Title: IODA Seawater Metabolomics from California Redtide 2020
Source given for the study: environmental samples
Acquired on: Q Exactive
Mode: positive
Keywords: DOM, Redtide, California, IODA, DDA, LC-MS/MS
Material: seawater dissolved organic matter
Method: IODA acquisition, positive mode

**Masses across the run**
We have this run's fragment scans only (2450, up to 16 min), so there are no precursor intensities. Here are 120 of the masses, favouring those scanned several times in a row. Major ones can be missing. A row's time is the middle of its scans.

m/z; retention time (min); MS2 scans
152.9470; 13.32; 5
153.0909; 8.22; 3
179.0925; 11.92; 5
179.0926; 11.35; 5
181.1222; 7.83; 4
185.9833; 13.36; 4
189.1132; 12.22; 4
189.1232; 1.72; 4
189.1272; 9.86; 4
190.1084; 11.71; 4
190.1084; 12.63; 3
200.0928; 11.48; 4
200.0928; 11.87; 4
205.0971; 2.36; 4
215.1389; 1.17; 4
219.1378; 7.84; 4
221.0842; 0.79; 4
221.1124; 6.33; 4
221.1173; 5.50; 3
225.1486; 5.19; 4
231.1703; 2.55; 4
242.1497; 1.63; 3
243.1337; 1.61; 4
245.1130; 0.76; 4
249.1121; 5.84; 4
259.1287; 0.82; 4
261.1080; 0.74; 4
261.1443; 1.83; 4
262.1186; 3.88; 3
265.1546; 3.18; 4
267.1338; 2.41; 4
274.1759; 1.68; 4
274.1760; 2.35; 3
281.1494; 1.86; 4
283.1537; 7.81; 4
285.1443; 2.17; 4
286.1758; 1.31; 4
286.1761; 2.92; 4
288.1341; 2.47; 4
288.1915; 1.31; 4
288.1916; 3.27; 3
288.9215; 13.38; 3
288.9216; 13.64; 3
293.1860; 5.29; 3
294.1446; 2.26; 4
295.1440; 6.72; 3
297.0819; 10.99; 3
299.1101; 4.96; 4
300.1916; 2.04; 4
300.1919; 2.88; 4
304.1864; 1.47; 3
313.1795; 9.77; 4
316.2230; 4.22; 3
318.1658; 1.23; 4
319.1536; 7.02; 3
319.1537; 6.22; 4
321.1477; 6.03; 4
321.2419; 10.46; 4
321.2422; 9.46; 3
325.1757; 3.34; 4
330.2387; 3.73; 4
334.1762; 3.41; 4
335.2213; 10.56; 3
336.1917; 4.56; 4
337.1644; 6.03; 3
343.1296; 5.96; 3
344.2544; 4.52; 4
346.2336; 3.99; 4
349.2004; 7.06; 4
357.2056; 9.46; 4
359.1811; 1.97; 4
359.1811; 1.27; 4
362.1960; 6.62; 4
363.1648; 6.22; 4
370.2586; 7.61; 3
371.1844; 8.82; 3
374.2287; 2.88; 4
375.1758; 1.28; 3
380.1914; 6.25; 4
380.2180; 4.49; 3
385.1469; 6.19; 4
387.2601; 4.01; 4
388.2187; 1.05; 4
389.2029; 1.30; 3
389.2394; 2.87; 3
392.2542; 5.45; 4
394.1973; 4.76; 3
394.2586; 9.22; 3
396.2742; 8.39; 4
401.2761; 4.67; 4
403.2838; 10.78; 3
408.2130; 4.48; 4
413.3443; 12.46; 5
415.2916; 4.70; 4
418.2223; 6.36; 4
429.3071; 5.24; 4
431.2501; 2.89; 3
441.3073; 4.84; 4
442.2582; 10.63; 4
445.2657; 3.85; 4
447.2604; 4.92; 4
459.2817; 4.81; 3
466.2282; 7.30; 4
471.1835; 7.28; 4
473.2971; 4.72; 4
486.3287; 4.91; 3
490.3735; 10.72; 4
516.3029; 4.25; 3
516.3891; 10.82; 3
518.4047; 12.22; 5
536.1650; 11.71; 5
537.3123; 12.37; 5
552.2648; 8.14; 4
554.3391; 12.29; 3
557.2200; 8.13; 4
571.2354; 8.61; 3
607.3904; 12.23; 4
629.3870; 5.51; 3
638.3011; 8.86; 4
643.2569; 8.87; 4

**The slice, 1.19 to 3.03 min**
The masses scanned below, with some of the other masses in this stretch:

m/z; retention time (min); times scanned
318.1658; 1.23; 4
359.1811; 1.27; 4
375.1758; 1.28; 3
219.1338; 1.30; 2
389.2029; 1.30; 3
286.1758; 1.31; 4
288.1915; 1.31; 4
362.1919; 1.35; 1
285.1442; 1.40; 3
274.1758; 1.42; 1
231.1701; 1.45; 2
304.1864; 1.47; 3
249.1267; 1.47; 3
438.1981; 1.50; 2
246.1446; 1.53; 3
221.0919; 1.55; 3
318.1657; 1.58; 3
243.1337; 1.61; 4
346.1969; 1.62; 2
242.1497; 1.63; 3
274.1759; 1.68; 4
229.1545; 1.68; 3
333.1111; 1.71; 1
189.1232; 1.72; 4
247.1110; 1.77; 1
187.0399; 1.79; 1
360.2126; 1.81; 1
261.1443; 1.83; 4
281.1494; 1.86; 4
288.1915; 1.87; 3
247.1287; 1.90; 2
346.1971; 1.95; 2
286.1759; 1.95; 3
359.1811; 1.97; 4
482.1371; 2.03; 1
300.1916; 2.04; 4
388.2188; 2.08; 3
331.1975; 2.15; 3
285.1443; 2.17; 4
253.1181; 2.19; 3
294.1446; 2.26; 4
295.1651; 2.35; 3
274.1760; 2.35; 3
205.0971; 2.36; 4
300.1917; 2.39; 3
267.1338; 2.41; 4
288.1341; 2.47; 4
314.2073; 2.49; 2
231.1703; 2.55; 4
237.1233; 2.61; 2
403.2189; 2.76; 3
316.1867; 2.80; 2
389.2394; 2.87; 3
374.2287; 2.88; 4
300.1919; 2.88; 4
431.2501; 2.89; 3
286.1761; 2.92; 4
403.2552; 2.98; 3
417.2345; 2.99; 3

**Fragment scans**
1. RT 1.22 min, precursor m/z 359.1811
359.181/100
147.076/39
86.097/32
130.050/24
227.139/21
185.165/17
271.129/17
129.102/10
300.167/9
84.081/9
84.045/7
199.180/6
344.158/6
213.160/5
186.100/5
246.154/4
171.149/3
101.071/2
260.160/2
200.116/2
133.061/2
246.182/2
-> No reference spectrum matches. Tentative formulas, best first: C16H27N2O7+, score 0.67. If right, neutral C16H26N2O7, [M+H]+. Mass differences fit C5H8O4 to 227.139. By mass alone: 147.076 C5H11N2O3+, 130.050 C5H8NO3+, 129.102 C6H13N2O+, 86.097 C5H12N+, 84.081 C5H10N+.

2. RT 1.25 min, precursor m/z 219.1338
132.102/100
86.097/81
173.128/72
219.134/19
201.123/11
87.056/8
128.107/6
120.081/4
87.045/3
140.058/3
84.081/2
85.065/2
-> Neutral formula C9H18N2O4 ([M+H]+); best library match Serylleucine, SMILES CC(C)CC(NC(=O)C(N)CO)C(=O)O. Isomers are not excluded.

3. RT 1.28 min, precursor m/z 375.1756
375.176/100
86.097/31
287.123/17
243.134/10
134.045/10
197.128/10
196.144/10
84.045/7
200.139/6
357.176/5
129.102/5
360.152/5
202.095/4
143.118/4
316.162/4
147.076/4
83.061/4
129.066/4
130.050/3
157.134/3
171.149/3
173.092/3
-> Best ion formula, uncertain: C16H27N2O8+. Confidence 0.61.

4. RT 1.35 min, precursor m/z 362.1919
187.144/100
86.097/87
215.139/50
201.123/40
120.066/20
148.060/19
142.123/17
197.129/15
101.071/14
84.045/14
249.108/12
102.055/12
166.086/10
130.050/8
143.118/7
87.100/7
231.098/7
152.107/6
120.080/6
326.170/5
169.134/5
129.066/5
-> Likely formula C15H27N3O7 ([M+H]+, ion C15H28N3O7+). Confidence 0.99.
Chance of each structure for C15H27N3O7 [M+H]+:
- Leu-Thr-Glu, CC(C)CC(N)C(=O)NC(C(=O)NC(CCC(=O)O)C(=O)O)C(C)O 12%
- Ile-Thr-Glu, CCC(C)C(N)C(=O)NC(C(=O)NC(CCC(=O)O)C(=O)O)C(C)O 9%
- other 79%

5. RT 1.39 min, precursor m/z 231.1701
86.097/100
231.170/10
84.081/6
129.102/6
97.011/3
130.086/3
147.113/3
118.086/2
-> Tentatively H-Ile-Val-OH, CCC(C)C(N)C(=O)NC(C(=O)O)C(C)C or a related isomer (C11H22N2O3, [M+H]+). Confidence 0.56.
Chance of each structure for C11H22N2O3 [M+H]+:
- H-Ile-Val-OH, CCC(C)C(N)C(=O)NC(C(=O)O)C(C)C 25%
- Leucylvaline, CC(C)CC(N)C(=O)NC(C(=O)O)C(C)C 6%
- other 69%

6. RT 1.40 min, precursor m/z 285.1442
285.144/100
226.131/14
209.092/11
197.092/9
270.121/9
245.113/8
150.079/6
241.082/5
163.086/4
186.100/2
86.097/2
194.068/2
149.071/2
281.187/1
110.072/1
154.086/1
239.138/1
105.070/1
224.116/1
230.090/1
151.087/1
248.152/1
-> Tentatively Palythene, CC=CNC1=C(OC)C(=NCC(=O)O)CC(O)(CO)C1 (C13H20N2O5, [M+H]+). Confidence 0.68.
Chance of each structure for C13H20N2O5 [M+H]+:
- Palythene, CC=CNC1=C(OC)C(=NCC(=O)O)CC(O)(CO)C1 68%
- other 32%

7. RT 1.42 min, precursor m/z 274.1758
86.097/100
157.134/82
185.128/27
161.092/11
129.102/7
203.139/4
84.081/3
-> Likely formula C12H23N3O4 ([M+H]+, ion C12H24N3O4+). Confidence 0.99.
Chance of each structure for C12H23N3O4 [M+H]+:
- Ile-Ala-Ala, CCC(C)C(N)C(=O)NC(C)C(=O)NC(C)C(=O)O 13%
- Leu-Ala-Ala, CC(C)CC(N)C(=O)NC(C)C(=O)NC(C)C(=O)O 7%
- Ala-Ile-Ala, CCC(C)C(NC(=O)C(C)N)C(=O)NC(C)C(=O)O 5%
- Ala-Leu-Ala, CC(C)CC(NC(=O)C(C)N)C(=O)NC(C)C(=O)O 3%
- other 72%

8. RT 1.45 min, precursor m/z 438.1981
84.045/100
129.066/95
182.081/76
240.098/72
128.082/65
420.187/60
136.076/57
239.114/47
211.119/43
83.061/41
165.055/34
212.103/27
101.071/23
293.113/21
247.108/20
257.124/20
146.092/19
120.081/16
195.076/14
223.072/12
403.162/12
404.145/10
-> Tentatively NC(=O)CCC(N)C(=O)NC(CCC(N)=O)C(=O)NC(Cc1ccc(O)cc1)C(=O)O or a related isomer (C19H27N5O7, [M+H]+). Confidence 0.65.

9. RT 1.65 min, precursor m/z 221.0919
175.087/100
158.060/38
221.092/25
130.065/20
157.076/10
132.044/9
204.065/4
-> Tentatively Oxindolylalanine, NC(CC1C(=O)Nc2ccccc21)C(=O)O (C11H12N2O3, [M+H]+). Confidence 0.64.
Chance of each structure for C11H12N2O3 [M+H]+:
- Oxindolylalanine, NC(CC1C(=O)Nc2ccccc21)C(=O)O 64%
- O=C(O)C1CC2c3ccccc3NOC2N1 4%
- 2-(3-amino-2-oxo-3,4-dihydro-1H-quinolin-4-yl)acetic acid, NC1C(=O)Nc2ccccc2C1CC(=O)O 4%
- O=C(O)C1CC2(O)c3ccccc3NC2N1 3%
- other 25%

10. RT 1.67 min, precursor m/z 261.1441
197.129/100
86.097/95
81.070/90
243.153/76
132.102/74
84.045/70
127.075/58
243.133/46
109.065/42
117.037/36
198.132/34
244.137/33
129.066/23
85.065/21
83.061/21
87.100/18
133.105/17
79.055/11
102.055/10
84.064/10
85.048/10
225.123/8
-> Likely formula C11H20N2O5 ([M+H]+, ion C11H21N2O5+). A better scan would help confirm this. Confidence 0.78.

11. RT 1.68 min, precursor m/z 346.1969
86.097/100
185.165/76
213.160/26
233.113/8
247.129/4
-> Likely formula C15H27N3O6 ([M+H]+, ion C15H28N3O6+). Confidence 1.00.

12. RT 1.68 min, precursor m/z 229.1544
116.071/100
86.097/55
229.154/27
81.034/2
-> Tentatively H-Ile-Pro-OH, CCC(C)C(N)C(=O)N1CCCC1C(=O)O or a related isomer (C11H20N2O3, [M+H]+). Confidence 0.51.
Chance of each structure for C11H20N2O3 [M+H]+:
- H-Ile-Pro-OH, CCC(C)C(N)C(=O)N1CCCC1C(=O)O 18%
- Leucylproline, CC(C)CC(N)C(=O)N1CCCC1C(=O)O 14%
- other 68%

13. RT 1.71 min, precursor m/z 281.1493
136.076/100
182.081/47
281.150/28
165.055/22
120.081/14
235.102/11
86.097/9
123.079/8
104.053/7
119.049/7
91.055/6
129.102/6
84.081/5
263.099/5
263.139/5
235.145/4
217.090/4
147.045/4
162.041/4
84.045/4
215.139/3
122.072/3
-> Likely formula C14H20N2O4 ([M+H]+, ion C14H21N2O4+). Confidence 0.95. Class: Carboxylic acids and derivatives.
Chance of each structure for C14H20N2O4 [M+H]+:
- Val-Tyr, CC(C)C(N)C(=O)NC(Cc1ccc(O)cc1)C(=O)O 13%
- 2-(5-aminopentanoylamino)-3-(4-hydroxyphenyl)propanoic acid, NCCCCC(=O)NC(Cc1ccc(O)cc1)C(=O)O 9%
- Tyrosyl-Valine, CC(C)C(NC(=O)C(N)Cc1ccc(O)cc1)C(=O)O 6%
- other 72%

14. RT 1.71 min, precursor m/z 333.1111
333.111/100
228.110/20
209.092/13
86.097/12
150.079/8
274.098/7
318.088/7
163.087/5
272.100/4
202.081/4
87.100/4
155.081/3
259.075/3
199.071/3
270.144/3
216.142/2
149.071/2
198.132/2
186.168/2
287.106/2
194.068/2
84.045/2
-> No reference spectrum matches. Tentative formulas, best first: C13H21N2O6S+, score 0.82. If right, neutral C13H20N2O6S, [M+H]+. By mass alone: 155.081 C7H11N2O2+, 86.097 C5H12N+, 84.045 C4H6NO+.

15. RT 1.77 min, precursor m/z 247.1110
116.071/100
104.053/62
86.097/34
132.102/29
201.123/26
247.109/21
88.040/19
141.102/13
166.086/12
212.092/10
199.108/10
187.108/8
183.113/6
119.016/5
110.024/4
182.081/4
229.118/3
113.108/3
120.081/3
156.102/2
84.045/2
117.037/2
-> [M+H]+ of C10H18N2O3S; probably Methionylproline, CSCCC(N)C(=O)N1CCCC1C(=O)O or a near isomer. Confidence 0.70.

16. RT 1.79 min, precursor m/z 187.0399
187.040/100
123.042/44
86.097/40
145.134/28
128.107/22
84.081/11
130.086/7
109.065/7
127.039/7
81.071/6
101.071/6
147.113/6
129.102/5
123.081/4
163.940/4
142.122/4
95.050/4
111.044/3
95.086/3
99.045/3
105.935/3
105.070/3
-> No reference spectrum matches. Formula: undetermined. By mass alone: 111.044 C6H7O2+, 109.065 C7H9O+.

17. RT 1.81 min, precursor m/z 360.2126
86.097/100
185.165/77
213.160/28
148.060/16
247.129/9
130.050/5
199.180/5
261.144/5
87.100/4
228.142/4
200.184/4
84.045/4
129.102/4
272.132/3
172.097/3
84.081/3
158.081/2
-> Likely formula C16H29N3O6 ([M+H]+, ion C16H30N3O6+). Confidence 0.99.
Chance of each structure for C16H29N3O6 [M+H]+:
- Leu-Val-Glu, CC(C)CC(N)C(=O)NC(C(=O)NC(CCC(=O)O)C(=O)O)C(C)C 18%
- Ile-Val-Glu, CCC(C)C(N)C(=O)NC(C(=O)NC(CCC(=O)O)C(=O)O)C(C)C 9%
- Val-Leu-Glu, CC(C)CC(NC(=O)C(N)C(C)C)C(=O)NC(CCC(=O)O)C(=O)O 4%
- other 69%

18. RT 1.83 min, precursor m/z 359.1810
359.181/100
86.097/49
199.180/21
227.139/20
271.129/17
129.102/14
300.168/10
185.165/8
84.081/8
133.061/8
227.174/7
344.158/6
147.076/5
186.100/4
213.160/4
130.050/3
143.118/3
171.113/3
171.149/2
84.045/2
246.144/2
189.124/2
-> Best ion formula, uncertain: C16H27N2O7+. A better scan would help confirm this. Confidence 0.72.

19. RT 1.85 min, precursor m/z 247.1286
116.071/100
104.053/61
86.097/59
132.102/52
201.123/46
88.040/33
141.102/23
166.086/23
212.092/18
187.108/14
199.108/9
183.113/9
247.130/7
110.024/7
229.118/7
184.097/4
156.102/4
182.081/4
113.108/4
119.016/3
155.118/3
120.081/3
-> Tentatively Asp-Ile, CCC(C)C(NC(=O)C(N)CC(=O)O)C(=O)O or a related isomer (C10H18N2O5, [M+H]+). Confidence 0.62.

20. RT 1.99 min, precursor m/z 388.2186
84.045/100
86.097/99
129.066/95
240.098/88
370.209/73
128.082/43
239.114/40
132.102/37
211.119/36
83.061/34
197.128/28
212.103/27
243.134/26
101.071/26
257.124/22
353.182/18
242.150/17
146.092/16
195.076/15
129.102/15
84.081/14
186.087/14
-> Likely formula C16H29N5O6 ([M+H]+, ion C16H30N5O6+). Confidence 0.99.
Chance of each structure for C16H29N5O6 [M+H]+:
- Gln-Gln-Leu, CC(C)CC(NC(=O)C(CCC(N)=O)NC(=O)C(N)CCC(N)=O)C(=O)O 28%
- Gln-Gln-Ile, CCC(C)C(NC(=O)C(CCC(N)=O)NC(=O)C(N)CCC(N)=O)C(=O)O 15%
- other 57%

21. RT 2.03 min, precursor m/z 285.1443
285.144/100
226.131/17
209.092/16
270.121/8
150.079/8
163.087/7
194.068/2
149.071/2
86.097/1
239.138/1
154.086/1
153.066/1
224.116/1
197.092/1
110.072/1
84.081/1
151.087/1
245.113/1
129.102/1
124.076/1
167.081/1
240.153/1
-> [M+H]+ of C13H20N2O5, probably Palythene, CC=CNC1=C(OC)C(=NCC(=O)O)CC(O)(CO)C1. Confidence 0.73.
Chance of each structure for C13H20N2O5 [M+H]+:
- Palythene, CC=CNC1=C(OC)C(=NCC(=O)O)CC(O)(CO)C1 73%
- other 27%

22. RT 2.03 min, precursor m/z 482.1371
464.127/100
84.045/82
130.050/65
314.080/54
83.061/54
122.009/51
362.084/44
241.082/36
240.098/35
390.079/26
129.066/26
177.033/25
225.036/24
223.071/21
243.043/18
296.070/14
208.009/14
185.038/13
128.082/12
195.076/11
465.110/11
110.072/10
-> Likely formula C16H27N5O8S2 ([M+H]+, ion C16H28N5O8S2+). Confidence 0.83.

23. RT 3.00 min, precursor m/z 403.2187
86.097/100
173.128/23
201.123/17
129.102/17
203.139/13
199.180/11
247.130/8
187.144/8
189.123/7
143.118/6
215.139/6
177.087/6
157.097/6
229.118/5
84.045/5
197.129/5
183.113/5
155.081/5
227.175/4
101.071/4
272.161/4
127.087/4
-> Likely formula C17H30N4O7 ([M+H]+, ion C17H31N4O7+). Confidence 0.81.

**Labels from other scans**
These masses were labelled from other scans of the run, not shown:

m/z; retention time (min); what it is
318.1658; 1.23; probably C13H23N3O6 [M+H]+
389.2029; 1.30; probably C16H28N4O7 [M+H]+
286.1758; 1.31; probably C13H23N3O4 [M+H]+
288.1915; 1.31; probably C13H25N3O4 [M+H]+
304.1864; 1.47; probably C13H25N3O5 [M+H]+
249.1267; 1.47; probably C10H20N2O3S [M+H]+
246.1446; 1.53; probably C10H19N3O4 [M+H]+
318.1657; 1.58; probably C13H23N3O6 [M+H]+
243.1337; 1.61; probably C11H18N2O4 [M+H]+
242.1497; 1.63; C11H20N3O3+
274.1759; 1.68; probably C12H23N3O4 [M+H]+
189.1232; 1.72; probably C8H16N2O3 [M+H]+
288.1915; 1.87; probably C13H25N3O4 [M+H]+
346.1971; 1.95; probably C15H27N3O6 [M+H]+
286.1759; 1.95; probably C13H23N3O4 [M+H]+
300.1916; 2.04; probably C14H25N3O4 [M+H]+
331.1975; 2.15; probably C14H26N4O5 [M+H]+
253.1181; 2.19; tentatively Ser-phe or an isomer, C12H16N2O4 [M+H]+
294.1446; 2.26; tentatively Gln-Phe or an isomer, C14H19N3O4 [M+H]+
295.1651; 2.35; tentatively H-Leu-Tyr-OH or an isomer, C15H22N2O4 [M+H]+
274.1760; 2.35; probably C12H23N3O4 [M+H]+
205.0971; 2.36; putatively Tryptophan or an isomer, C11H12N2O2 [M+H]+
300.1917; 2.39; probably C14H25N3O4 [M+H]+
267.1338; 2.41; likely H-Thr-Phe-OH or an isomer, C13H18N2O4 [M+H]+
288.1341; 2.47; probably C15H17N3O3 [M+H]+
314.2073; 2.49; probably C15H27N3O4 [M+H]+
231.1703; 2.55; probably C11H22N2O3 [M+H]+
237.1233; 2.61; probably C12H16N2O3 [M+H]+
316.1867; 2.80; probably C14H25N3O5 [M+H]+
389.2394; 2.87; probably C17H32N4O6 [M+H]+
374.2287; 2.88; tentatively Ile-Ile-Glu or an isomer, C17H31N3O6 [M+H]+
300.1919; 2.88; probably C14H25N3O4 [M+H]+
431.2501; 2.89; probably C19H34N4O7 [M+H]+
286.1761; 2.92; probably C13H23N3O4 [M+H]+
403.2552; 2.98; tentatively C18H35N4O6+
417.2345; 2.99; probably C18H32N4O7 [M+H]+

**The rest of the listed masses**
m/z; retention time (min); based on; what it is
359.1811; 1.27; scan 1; unassigned
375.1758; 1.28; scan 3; tentatively C16H27N2O8+
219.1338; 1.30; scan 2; putatively Serylleucine or an isomer, C9H18N2O4 [M+H]+
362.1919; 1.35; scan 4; probably C15H27N3O7 [M+H]+
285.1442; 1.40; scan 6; tentatively Palythene, C13H20N2O5 [M+H]+
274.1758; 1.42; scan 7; probably C12H23N3O4 [M+H]+
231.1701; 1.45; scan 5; tentatively H-Ile-Val-OH or an isomer, C11H22N2O3 [M+H]+
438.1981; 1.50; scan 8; tentatively NC(=O)CCC(N)C(=O)NC(CCC(N)=O)C(=O)NC(Cc1ccc(O)cc1)C(=O)O or an isomer, C19H27N5O7 [M+H]+
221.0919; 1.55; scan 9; tentatively Oxindolylalanine, C11H12N2O3 [M+H]+
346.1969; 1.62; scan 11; probably C15H27N3O6 [M+H]+
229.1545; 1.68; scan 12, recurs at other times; tentatively H-Ile-Pro-OH or an isomer, C11H20N2O3 [M+H]+ (perhaps background, or a peak's tail)
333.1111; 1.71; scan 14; unassigned
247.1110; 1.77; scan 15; likely Methionylproline or an isomer, C10H18N2O3S [M+H]+
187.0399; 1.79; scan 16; unassigned
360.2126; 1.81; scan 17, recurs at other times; probably C16H29N3O6 [M+H]+ (perhaps background, or a peak's tail)
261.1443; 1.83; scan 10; probably C11H20N2O5 [M+H]+
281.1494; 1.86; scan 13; probably C14H20N2O4 [M+H]+
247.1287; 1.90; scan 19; tentatively Asp-Ile or an isomer, C10H18N2O5 [M+H]+
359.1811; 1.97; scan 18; tentatively C16H27N2O7+
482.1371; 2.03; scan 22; probably C16H27N5O8S2 [M+H]+
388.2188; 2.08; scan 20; probably C16H29N5O6 [M+H]+
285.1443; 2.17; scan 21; likely Palythene, C13H20N2O5 [M+H]+
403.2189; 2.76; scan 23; probably C17H30N4O7 [M+H]+